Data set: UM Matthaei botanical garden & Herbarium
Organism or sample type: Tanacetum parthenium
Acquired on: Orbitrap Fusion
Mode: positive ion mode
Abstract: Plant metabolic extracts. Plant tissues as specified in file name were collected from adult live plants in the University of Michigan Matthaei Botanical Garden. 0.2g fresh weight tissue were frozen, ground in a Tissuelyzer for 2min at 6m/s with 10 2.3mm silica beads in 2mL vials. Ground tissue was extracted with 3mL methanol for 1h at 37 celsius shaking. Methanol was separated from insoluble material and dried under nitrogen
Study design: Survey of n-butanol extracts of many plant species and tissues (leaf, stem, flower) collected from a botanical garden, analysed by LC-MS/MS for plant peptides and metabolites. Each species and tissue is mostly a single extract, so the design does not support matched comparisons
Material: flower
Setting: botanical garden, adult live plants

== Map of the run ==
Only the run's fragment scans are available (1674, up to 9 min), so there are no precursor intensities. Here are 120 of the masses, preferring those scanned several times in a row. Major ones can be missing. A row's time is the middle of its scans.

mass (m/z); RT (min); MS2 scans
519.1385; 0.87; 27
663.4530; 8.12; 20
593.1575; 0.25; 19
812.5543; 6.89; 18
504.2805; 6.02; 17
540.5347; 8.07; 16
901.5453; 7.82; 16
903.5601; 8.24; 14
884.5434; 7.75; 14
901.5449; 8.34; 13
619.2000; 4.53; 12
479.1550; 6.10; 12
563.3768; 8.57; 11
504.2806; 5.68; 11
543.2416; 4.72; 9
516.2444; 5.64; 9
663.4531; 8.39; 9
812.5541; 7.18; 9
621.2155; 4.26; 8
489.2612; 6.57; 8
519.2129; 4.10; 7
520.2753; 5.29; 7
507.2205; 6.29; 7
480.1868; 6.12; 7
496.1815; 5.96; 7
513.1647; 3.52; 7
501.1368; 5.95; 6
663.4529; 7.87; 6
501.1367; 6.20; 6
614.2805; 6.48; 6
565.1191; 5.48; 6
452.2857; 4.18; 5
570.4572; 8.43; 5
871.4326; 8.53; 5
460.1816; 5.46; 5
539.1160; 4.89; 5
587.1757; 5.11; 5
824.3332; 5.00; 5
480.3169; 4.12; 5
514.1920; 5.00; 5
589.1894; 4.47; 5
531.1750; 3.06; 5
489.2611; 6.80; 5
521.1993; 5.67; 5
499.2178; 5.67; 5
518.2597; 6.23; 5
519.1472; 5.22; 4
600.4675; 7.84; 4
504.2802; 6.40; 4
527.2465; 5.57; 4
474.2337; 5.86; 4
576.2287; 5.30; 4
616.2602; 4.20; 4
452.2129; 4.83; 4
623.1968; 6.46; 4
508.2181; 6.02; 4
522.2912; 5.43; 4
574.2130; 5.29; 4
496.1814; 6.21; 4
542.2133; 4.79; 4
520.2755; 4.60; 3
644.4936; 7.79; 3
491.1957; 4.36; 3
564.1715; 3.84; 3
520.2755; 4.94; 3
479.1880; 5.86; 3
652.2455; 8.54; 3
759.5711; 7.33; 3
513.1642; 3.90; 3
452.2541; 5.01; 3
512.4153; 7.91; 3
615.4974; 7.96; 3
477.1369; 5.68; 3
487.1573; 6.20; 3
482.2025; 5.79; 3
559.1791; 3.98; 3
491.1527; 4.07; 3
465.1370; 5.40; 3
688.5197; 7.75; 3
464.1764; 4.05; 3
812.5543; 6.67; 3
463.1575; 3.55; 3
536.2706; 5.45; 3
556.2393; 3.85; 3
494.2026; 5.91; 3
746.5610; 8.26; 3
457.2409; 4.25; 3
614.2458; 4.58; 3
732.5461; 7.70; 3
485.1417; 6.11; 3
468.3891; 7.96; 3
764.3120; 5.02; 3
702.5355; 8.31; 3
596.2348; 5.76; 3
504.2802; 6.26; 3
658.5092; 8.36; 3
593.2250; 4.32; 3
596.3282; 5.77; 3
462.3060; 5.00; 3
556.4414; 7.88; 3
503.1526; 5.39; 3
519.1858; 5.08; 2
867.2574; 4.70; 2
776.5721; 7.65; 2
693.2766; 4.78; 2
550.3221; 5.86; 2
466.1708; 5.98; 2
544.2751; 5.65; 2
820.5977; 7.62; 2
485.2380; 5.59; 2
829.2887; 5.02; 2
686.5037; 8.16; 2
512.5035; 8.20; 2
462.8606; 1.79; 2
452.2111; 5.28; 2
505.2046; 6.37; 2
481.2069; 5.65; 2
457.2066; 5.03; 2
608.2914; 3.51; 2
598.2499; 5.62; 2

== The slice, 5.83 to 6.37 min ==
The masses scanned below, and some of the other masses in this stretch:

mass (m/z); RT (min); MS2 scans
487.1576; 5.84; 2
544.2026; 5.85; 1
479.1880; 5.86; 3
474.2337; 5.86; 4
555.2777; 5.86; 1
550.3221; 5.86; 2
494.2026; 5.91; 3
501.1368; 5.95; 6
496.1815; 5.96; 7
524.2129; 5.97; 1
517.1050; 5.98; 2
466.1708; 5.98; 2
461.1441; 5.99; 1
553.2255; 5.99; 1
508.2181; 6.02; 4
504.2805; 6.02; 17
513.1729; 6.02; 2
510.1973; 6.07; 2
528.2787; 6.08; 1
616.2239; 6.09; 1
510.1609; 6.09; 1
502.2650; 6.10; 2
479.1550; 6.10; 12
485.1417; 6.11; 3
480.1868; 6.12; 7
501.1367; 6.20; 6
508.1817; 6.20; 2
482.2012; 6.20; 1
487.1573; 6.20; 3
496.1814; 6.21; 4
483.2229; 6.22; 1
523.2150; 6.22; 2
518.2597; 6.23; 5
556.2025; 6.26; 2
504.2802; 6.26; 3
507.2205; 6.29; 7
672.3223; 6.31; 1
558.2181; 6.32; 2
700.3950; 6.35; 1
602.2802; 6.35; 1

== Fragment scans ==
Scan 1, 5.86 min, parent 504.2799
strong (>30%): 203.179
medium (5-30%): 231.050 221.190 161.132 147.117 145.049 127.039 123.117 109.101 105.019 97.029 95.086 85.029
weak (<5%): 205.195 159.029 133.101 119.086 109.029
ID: Ion C24H42NO10+, likely [M+NH4]+ of C24H38O10; structure open. Class: Prenol lipids.
Peak formulas, by exact mass: 231.050 C9H11O7+; 221.190 C15H25O+; 205.195 C15H25+; 203.179 C15H23+; 161.132 C12H17+; 159.029 C6H7O5+; 147.117 C11H15+; 145.049 C6H9O4+; 133.101 C10H13+; 127.039 C6H7O3+; 123.117 C9H15+; 119.086 C9H11+; 109.101 C8H13+; 109.029 C6H5O2+; 105.019 C3H5O4+; 97.029 C5H5O2+; 95.086 C7H11+; 85.029 C4H5O2+

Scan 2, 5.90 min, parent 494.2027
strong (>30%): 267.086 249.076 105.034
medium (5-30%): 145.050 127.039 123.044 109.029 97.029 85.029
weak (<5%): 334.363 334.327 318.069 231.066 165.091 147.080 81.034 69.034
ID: Ion C24H32NO10+, likely [M+NH4]+ of C24H28O10; structure open.
Peak formulas, by exact mass: 267.086 C13H15O6+; 249.076 C13H13O5+; 145.050 C6H9O4+; 127.039 C6H7O3+; 123.044 C7H7O2+; 109.029 C6H5O2+; 105.034 C7H5O+; 97.029 C5H5O2+; 85.029 C4H5O2+

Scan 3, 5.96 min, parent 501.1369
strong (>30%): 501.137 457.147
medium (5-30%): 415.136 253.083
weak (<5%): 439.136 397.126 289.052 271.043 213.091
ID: Ion C23H26NaO11+, likely [M+Na]+ of C23H26O11; structure open.
Peak formulas, by exact mass: 501.137 C23H26NaO11+ (precursor); 457.147 C22H26NaO9+ (CO2 lost); 415.136 C20H24NaO8+ (C3H2O3 lost); 253.083 C14H14NaO3+

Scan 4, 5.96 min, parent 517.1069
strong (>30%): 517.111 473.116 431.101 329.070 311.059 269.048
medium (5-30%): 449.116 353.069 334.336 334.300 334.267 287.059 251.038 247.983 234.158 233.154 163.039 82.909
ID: Neutral losses: CO2 to 473.116. Ranked ion formulas (unconfirmed): C27H21N2O7S+ 0.14.

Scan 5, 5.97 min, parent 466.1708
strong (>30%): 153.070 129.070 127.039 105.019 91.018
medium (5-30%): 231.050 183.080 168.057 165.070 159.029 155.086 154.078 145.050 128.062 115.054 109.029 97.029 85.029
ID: Ion C22H28NO10+, likely [M+NH4]+ of C22H24O10; structure open. Class: Fatty Acyls.
Peak formulas, by exact mass: 231.050 C9H11O7+; 183.080 C13H11O+; 168.057 C12H8O+•; 165.070 C13H9+; 159.029 C6H7O5+; 155.086 C12H11+; 154.078 C12H10+•; 153.070 C12H9+; 145.050 C6H9O4+; 129.070 C10H9+; 128.062 C10H8+•; 127.039 C6H7O3+; 115.054 C9H7+; 109.029 C6H5O2+; 105.019 C3H5O4+; 97.029 C5H5O2+; 85.029 C4H5O2+

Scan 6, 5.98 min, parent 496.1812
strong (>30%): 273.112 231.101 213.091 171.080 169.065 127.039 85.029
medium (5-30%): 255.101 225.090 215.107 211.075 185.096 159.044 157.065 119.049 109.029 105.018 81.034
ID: Elutes with scan 3, and the two masses fit one molecule, C23H26O11, as [M+Na]+ there and [M+NH4]+ here. That would make the ion C23H30NO11+.
Peak formulas, by exact mass: 273.112 C16H17O4+; 255.101 C16H15O3+; 231.101 C14H15O3+; 225.090 C15H13O2+; 215.107 C14H15O2+; 213.091 C14H13O2+; 211.075 C14H11O2+; 185.096 C13H13O+; 171.080 C12H11O+; 169.065 C12H9O+; 159.044 C10H7O2+; 157.065 C11H9O+; 127.039 C6H7O3+; 119.049 C8H7O+; 109.029 C6H5O2+; 105.018 C3H5O4+; 85.029 C4H5O2+; 81.034 C5H5O+

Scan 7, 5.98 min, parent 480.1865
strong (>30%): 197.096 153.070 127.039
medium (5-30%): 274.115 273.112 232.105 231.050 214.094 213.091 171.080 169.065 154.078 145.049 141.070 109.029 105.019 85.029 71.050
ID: Ion C23H30NO10+, likely [M+NH4]+ of C23H26O10; structure open.
Peak formulas, by exact mass: 273.112 C16H17O4+; 231.050 C9H11O7+; 213.091 C14H13O2+; 197.096 C14H13O+; 171.080 C12H11O+; 169.065 C12H9O+; 154.078 C12H10+•; 153.070 C12H9+; 145.049 C6H9O4+; 141.070 C11H9+; 127.039 C6H7O3+; 109.029 C6H5O2+; 105.019 C3H5O4+; 85.029 C4H5O2+; 71.050 C4H7O+

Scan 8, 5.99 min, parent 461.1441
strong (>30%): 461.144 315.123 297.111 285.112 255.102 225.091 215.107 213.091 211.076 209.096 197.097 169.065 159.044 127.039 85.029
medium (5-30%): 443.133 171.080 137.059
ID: Tentative composition C23H25O10+.
Peak formulas, by exact mass: 461.144 C23H25O10+ (precursor); 443.133 C23H23O9+ (H2O lost); 315.123 C18H19O5+; 297.111 C18H17O4+; 285.112 C17H17O4+; 255.102 C16H15O3+; 225.091 C15H13O2+; 215.107 C14H15O2+; 213.091 C14H13O2+; 211.076 C14H11O2+; 209.096 C15H13O+; 197.097 C14H13O+; 171.080 C12H11O+; 169.065 C12H9O+; 159.044 C10H7O2+; 137.059 C8H9O2+; 127.039 C6H7O3+; 85.029 C4H5O2+

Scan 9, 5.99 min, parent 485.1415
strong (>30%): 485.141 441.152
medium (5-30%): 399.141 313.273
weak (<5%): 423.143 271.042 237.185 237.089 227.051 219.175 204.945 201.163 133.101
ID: Appears at about the same time as scan 7, and the two masses fit one molecule, C23H26O10, as [M+NH4]+ there and [M+Na]+ here. The ion is then C23H26NaO10+.
Peak formulas, by exact mass: 485.141 C23H26NaO10+ (precursor); 441.152 C22H26NaO8+ (CO2 lost); 423.143 C22H24NaO7+ (CH2O3 lost); 399.141 C20H24NaO7+ (C3H2O3 lost); 237.089 C14H14NaO2+; 219.175 C15H23O+

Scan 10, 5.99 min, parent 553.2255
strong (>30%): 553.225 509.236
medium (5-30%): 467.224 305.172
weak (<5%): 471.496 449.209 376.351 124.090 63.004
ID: Tentative composition C25H38NaO12+.
Peak formulas, by exact mass: 553.225 C25H38NaO12+ (precursor); 509.236 C24H38NaO10+ (CO2 lost); 467.224 C22H36NaO9+ (C3H2O3 lost); 305.172 C16H26NaO4+

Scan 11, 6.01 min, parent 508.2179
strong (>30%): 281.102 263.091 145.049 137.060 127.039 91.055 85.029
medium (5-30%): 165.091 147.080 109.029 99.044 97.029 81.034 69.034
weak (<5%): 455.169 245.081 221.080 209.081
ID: Ion C25H34NO10+, likely [M+NH4]+ of C25H30O10; structure open.
Peak formulas, by exact mass: 455.169 C25H27O8+ (2 H2O + NH3 lost); 281.102 C14H17O6+; 263.091 C14H15O5+; 209.081 C11H13O4+; 165.091 C10H13O2+; 147.080 C10H11O+; 145.049 C6H9O4+; 137.060 C8H9O2+; 127.039 C6H7O3+; 109.029 C6H5O2+; 99.044 C5H7O2+; 97.029 C5H5O2+; 91.055 C7H7+; 85.029 C4H5O2+; 81.034 C5H5O+; 69.034 C4H5O+

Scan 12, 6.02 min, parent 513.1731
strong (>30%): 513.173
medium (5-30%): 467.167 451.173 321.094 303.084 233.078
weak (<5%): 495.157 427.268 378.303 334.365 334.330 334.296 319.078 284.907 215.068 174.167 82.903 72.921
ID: Elutes with scan 11, and together they fit one molecule, C25H30O10, as [M+NH4]+ there and [M+Na]+ here. The ion is then C25H30NaO10+.
Peak formulas, by exact mass: 513.173 C25H30NaO10+ (precursor); 467.167 C24H28NaO8+ (CH2O2 lost); 451.173 C24H28NaO7+ (CH2O3 lost); 321.094 C14H18NaO7+; 319.078 C14H16NaO7+; 303.084 C14H16NaO6+; 233.078 C11H14NaO4+; 215.068 C11H12NaO3+

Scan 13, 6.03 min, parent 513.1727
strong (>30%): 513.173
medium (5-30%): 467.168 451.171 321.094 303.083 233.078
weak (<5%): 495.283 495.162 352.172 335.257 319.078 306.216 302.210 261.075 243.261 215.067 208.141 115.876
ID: Comes out with scan 11, and the two masses fit one molecule, C25H30O10, as [M+NH4]+ there and [M+Na]+ here. The ion is then C25H30NaO10+.
Peak formulas, by exact mass: 513.173 C25H30NaO10+ (precursor); 495.162 C25H28NaO9+ (H2O lost); 467.168 C24H28NaO8+ (CH2O2 lost); 451.171 C24H28NaO7+ (CH2O3 lost); 321.094 C14H18NaO7+; 319.078 C14H16NaO7+; 303.083 C14H16NaO6+; 233.078 C11H14NaO4+

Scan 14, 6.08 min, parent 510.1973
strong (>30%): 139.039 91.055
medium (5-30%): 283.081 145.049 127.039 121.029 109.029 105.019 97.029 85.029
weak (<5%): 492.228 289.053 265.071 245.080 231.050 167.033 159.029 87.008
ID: Ion C24H32NO11+, likely [M+NH4]+ of C24H28O11; structure open.
Peak formulas, by exact mass: 283.081 C13H15O7+; 265.071 C13H13O6+; 167.033 C8H7O4+; 159.029 C6H7O5+; 145.049 C6H9O4+; 139.039 C7H7O3+; 127.039 C6H7O3+; 121.029 C7H5O2+; 109.029 C6H5O2+; 105.019 C3H5O4+; 97.029 C5H5O2+; 91.055 C7H7+; 85.029 C4H5O2+

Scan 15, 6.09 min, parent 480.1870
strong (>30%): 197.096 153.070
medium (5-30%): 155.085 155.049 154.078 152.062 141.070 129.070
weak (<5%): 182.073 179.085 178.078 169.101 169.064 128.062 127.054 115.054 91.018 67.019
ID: Ion C23H30NO10+, likely [M+NH4]+ of C23H26O10; structure open. A better scan would help confirm this.
Peak formulas, by exact mass: 197.096 C14H13O+; 155.085 C12H11+; 155.049 C11H7O+; 154.078 C12H10+•; 153.070 C12H9+; 152.062 C12H8+•; 141.070 C11H9+; 129.070 C10H9+; 127.054 C10H7+; 67.019 C4H3O+

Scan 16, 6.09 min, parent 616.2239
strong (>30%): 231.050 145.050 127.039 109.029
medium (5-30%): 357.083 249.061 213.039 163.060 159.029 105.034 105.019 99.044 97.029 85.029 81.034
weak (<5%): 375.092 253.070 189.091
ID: Ion C27H38NO15+, likely [M+NH4]+ of C27H34O15; structure open.
Peak formulas, by exact mass: 375.092 C15H19O11+; 357.083 C15H17O10+; 253.070 C12H13O6+; 249.061 C9H13O8+; 231.050 C9H11O7+; 213.039 C9H9O6+; 189.091 C12H13O2+; 163.060 C6H11O5+; 159.029 C6H7O5+; 145.050 C6H9O4+; 127.039 C6H7O3+; 109.029 C6H5O2+; 105.034 C7H5O+; 105.019 C3H5O4+; 99.044 C5H7O2+; 97.029 C5H5O2+; 85.029 C4H5O2+; 81.034 C5H5O+

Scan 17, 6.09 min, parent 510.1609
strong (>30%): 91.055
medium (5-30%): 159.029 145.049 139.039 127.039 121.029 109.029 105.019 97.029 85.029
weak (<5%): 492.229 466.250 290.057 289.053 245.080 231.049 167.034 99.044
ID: Ion C23H28NO12+, likely [M+NH4]+ of C23H24O12; structure open.
Peak formulas, by exact mass: 231.049 C9H11O7+; 159.029 C6H7O5+; 145.049 C6H9O4+; 139.039 C7H7O3+; 127.039 C6H7O3+; 121.029 C7H5O2+; 109.029 C6H5O2+; 105.019 C3H5O4+; 97.029 C5H5O2+; 91.055 C7H7+; 85.029 C4H5O2+

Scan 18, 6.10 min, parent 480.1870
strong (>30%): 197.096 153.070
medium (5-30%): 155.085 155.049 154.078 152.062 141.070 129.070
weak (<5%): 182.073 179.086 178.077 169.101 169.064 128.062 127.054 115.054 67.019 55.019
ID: Ion C23H30NO10+, likely [M+NH4]+ of C23H26O10; structure open. A better scan would help confirm this.
Peak formulas, by exact mass: 197.096 C14H13O+; 155.085 C12H11+; 155.049 C11H7O+; 154.078 C12H10+•; 153.070 C12H9+; 152.062 C12H8+•; 141.070 C11H9+; 129.070 C10H9+; 127.054 C10H7+

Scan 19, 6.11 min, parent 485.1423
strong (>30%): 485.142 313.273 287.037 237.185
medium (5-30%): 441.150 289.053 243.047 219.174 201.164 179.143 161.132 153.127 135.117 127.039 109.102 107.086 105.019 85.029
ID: Elutes with scan 7, and together they fit one molecule, C23H26O10, as [M+NH4]+ there and [M+Na]+ here. That would make the ion C23H26NaO10+.
Peak formulas, by exact mass: 485.142 C23H26NaO10+ (precursor); 441.150 C22H26NaO8+ (CO2 lost); 289.053 C9H14NaO9+; 287.037 C9H12NaO9+; 243.047 C8H12NaO7+; 219.174 C15H23O+; 201.164 C15H21+; 179.143 C12H19O+; 161.132 C12H17+; 153.127 C10H17O+; 135.117 C10H15+; 127.039 C6H7O3+; 109.102 C8H13+; 107.086 C8H11+; 105.019 C3H5O4+; 85.029 C4H5O2+

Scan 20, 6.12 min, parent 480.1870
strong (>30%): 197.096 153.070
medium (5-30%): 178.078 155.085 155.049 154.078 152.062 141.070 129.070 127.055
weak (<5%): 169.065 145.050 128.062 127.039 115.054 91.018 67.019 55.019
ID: Ion C23H30NO10+, likely [M+NH4]+ of C23H26O10; structure open. A better scan would help confirm this.
Peak formulas, by exact mass: 197.096 C14H13O+; 155.085 C12H11+; 155.049 C11H7O+; 154.078 C12H10+•; 153.070 C12H9+; 152.062 C12H8+•; 141.070 C11H9+; 129.070 C10H9+; 127.055 C10H7+

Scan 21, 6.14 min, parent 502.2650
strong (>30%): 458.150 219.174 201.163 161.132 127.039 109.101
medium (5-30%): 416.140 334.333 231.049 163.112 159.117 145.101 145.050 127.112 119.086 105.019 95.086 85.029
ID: Ion C24H40NO10+, likely [M+NH4]+ of C24H36O10; structure open.
Peak formulas, by exact mass: 231.049 C9H11O7+; 219.174 C15H23O+; 201.163 C15H21+; 163.112 C11H15O+; 161.132 C12H17+; 159.117 C12H15+; 145.101 C11H13+; 145.050 C6H9O4+; 127.112 C8H15O+; 127.039 C6H7O3+; 119.086 C9H11+; 109.101 C8H13+; 105.019 C3H5O4+; 95.086 C7H11+; 85.029 C4H5O2+

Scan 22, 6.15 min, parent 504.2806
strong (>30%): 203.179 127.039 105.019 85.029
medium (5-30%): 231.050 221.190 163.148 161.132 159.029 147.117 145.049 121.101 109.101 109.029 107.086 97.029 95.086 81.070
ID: Ion C24H42NO10+, likely [M+NH4]+ of C24H38O10; structure open. Class: Prenol lipids.
Peak formulas, by exact mass: 231.050 C9H11O7+; 221.190 C15H25O+; 203.179 C15H23+; 163.148 C12H19+; 161.132 C12H17+; 159.029 C6H7O5+; 147.117 C11H15+; 145.049 C6H9O4+; 127.039 C6H7O3+; 121.101 C9H13+; 109.101 C8H13+; 109.029 C6H5O2+; 107.086 C8H11+; 105.019 C3H5O4+; 97.029 C5H5O2+; 95.086 C7H11+; 85.029 C4H5O2+; 81.070 C6H9+

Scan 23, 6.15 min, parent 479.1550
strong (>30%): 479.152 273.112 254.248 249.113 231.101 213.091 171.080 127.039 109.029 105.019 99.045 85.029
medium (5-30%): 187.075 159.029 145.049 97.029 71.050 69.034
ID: Tentative composition C23H27O11+.
Peak formulas, by exact mass: 479.152 C23H27O11+ (precursor); 273.112 C16H17O4+; 249.113 C14H17O4+; 231.101 C14H15O3+; 213.091 C14H13O2+; 187.075 C12H11O2+; 171.080 C12H11O+; 159.029 C6H7O5+; 145.049 C6H9O4+; 127.039 C6H7O3+; 109.029 C6H5O2+; 105.019 C3H5O4+; 99.045 C5H7O2+; 97.029 C5H5O2+; 85.029 C4H5O2+; 71.050 C4H7O+; 69.034 C4H5O+

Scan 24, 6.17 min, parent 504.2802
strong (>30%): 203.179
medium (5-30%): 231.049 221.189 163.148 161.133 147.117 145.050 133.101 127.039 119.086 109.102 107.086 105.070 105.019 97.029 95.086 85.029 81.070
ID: Ion C24H42NO10+, likely [M+NH4]+ of C24H38O10; structure open. Class: Prenol lipids.
Peak formulas, by exact mass: 231.049 C9H11O7+; 221.189 C15H25O+; 203.179 C15H23+; 163.148 C12H19+; 161.133 C12H17+; 147.117 C11H15+; 145.050 C6H9O4+; 133.101 C10H13+; 127.039 C6H7O3+; 119.086 C9H11+; 109.102 C8H13+; 107.086 C8H11+; 105.070 C8H9+; 105.019 C3H5O4+; 97.029 C5H5O2+; 95.086 C7H11+; 85.029 C4H5O2+; 81.070 C6H9+

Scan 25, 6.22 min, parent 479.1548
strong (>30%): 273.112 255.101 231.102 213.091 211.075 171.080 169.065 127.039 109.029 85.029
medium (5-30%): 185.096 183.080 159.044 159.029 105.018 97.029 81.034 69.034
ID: Ion formula C23H27O11+; adduct and structure open.
Peak formulas, by exact mass: 273.112 C16H17O4+; 255.101 C16H15O3+; 231.102 C14H15O3+; 213.091 C14H13O2+; 211.075 C14H11O2+; 185.096 C13H13O+; 183.080 C13H11O+; 171.080 C12H11O+; 169.065 C12H9O+; 159.044 C10H7O2+; 159.029 C6H7O5+; 127.039 C6H7O3+; 109.029 C6H5O2+; 105.018 C3H5O4+; 97.029 C5H5O2+; 85.029 C4H5O2+; 81.034 C5H5O+; 69.034 C4H5O+

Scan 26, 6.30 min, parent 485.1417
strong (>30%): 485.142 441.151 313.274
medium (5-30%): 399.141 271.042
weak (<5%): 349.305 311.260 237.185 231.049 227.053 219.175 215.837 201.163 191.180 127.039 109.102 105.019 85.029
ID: This mass peaks at the same time as that of scan 7, and the two masses fit one molecule, C23H26O10, as [M+NH4]+ there and [M+Na]+ here. The ion is then C23H26NaO10+.
Peak formulas, by exact mass: 485.142 C23H26NaO10+ (precursor); 441.151 C22H26NaO8+ (CO2 lost); 399.141 C20H24NaO7+ (C3H2O3 lost); 271.042 C9H12NaO8+; 227.053 C8H12NaO6+; 219.175 C15H23O+; 127.039 C6H7O3+; 109.102 C8H13+; 105.019 C3H5O4+; 85.029 C4H5O2+

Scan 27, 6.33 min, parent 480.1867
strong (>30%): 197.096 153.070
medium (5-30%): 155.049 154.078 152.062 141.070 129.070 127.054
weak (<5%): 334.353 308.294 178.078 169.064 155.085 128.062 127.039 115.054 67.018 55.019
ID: Ion C23H30NO10+, likely [M+NH4]+ of C23H26O10; structure open. A better scan would help confirm this.
Peak formulas, by exact mass: 197.096 C14H13O+; 155.085 C12H11+; 155.049 C11H7O+; 154.078 C12H10+•; 153.070 C12H9+; 141.070 C11H9+; 129.070 C10H9+; 127.054 C10H7+

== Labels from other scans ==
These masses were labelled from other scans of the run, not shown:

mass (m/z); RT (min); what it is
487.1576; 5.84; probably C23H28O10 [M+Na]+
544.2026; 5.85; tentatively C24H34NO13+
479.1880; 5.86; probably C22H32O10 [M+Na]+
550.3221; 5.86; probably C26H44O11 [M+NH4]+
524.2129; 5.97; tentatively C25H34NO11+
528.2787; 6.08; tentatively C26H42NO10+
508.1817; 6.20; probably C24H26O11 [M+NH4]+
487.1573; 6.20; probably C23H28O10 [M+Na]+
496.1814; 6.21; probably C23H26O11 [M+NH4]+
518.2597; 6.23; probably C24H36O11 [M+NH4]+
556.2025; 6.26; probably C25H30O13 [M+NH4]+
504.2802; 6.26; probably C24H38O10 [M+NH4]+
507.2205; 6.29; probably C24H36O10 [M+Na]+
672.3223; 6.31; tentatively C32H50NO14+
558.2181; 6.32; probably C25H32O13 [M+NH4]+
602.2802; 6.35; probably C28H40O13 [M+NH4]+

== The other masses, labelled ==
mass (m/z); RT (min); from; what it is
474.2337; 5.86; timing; probably [M+NH4]+ of the molecule that gives 479.1880 (C22H32O10)
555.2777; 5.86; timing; probably [M+Na]+ of the molecule that gives 550.3221 (C26H44O11)
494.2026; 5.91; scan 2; probably C24H28O10 [M+NH4]+
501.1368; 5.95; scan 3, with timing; probably [M+Na]+ of the molecule that gives 496.1815 (C23H26O11)
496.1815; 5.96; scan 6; probably C23H26O11 [M+NH4]+
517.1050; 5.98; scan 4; unknown
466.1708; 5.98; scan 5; probably C22H24O10 [M+NH4]+
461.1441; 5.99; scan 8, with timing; probably [M+H-H2O]+ of the molecule that gives 496.1815 (C23H26O11)
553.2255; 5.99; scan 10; tentatively C25H38NaO12+
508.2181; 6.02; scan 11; probably C25H30O10 [M+NH4]+
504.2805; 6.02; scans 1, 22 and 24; probably C24H38O10 [M+NH4]+
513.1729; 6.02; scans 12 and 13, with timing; probably [M+Na]+ of the molecule that gives 508.2181 (C25H30O10)
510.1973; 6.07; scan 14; probably C24H28O11 [M+NH4]+
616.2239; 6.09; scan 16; probably C27H34O15 [M+NH4]+
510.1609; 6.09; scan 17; probably C23H24O12 [M+NH4]+
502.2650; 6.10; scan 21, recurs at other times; probably C24H36O10 [M+NH4]+ (perhaps background, or a peak's tail)
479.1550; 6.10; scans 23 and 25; tentatively C23H27O11+
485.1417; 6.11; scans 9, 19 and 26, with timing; probably [M+Na]+ of the molecule that gives 480.1868 (C23H26O10)
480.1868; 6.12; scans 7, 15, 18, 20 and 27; probably C23H26O10 [M+NH4]+
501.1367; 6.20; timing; probably [M+Na]+ of the molecule that gives 496.1814 (C23H26O11)
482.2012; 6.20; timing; probably [M+NH4]+ of the molecule that gives 487.1573 (C23H28O10)
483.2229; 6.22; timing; probably [M+H-H2O]+ of the molecule that gives 518.2597 (C24H36O11)
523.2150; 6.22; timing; probably [M+Na]+ of the molecule that gives 518.2597 (C24H36O11)
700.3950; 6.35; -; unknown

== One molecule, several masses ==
- At 5.86 min, 2 masses probably come from one molecule, C22H32O10: 479.1880 [M+Na]+ and 474.2337 [M+NH4]+.
- At 5.86 min, 2 masses probably come from one molecule, C26H44O11: 550.3221 [M+NH4]+ and 555.2777 [M+Na]+.
- At 5.96 min, 3 masses probably come from one molecule, C23H26O11: 496.1815 [M+NH4]+, 501.1368 [M+Na]+ and 461.1441 [M+H-H2O]+.
- At 6.02 min, 2 masses probably come from one molecule, C25H30O10: 508.2181 [M+NH4]+ and 513.1729 [M+Na]+.
- At 6.12 min, 2 masses probably come from one molecule, C23H26O10: 480.1868 [M+NH4]+ and 485.1417 [M+Na]+.
- At 6.20 min, 2 masses probably come from one molecule, C23H28O10: 487.1573 [M+Na]+ and 482.2012 [M+NH4]+.
- At 6.21 min, 2 masses probably come from one molecule, C23H26O11: 496.1814 [M+NH4]+ and 501.1367 [M+Na]+.
- At 6.23 min, 3 masses probably come from one molecule, C24H36O11: 518.2597 [M+NH4]+, 523.2150 [M+Na]+ and 483.2229 [M+H-H2O]+.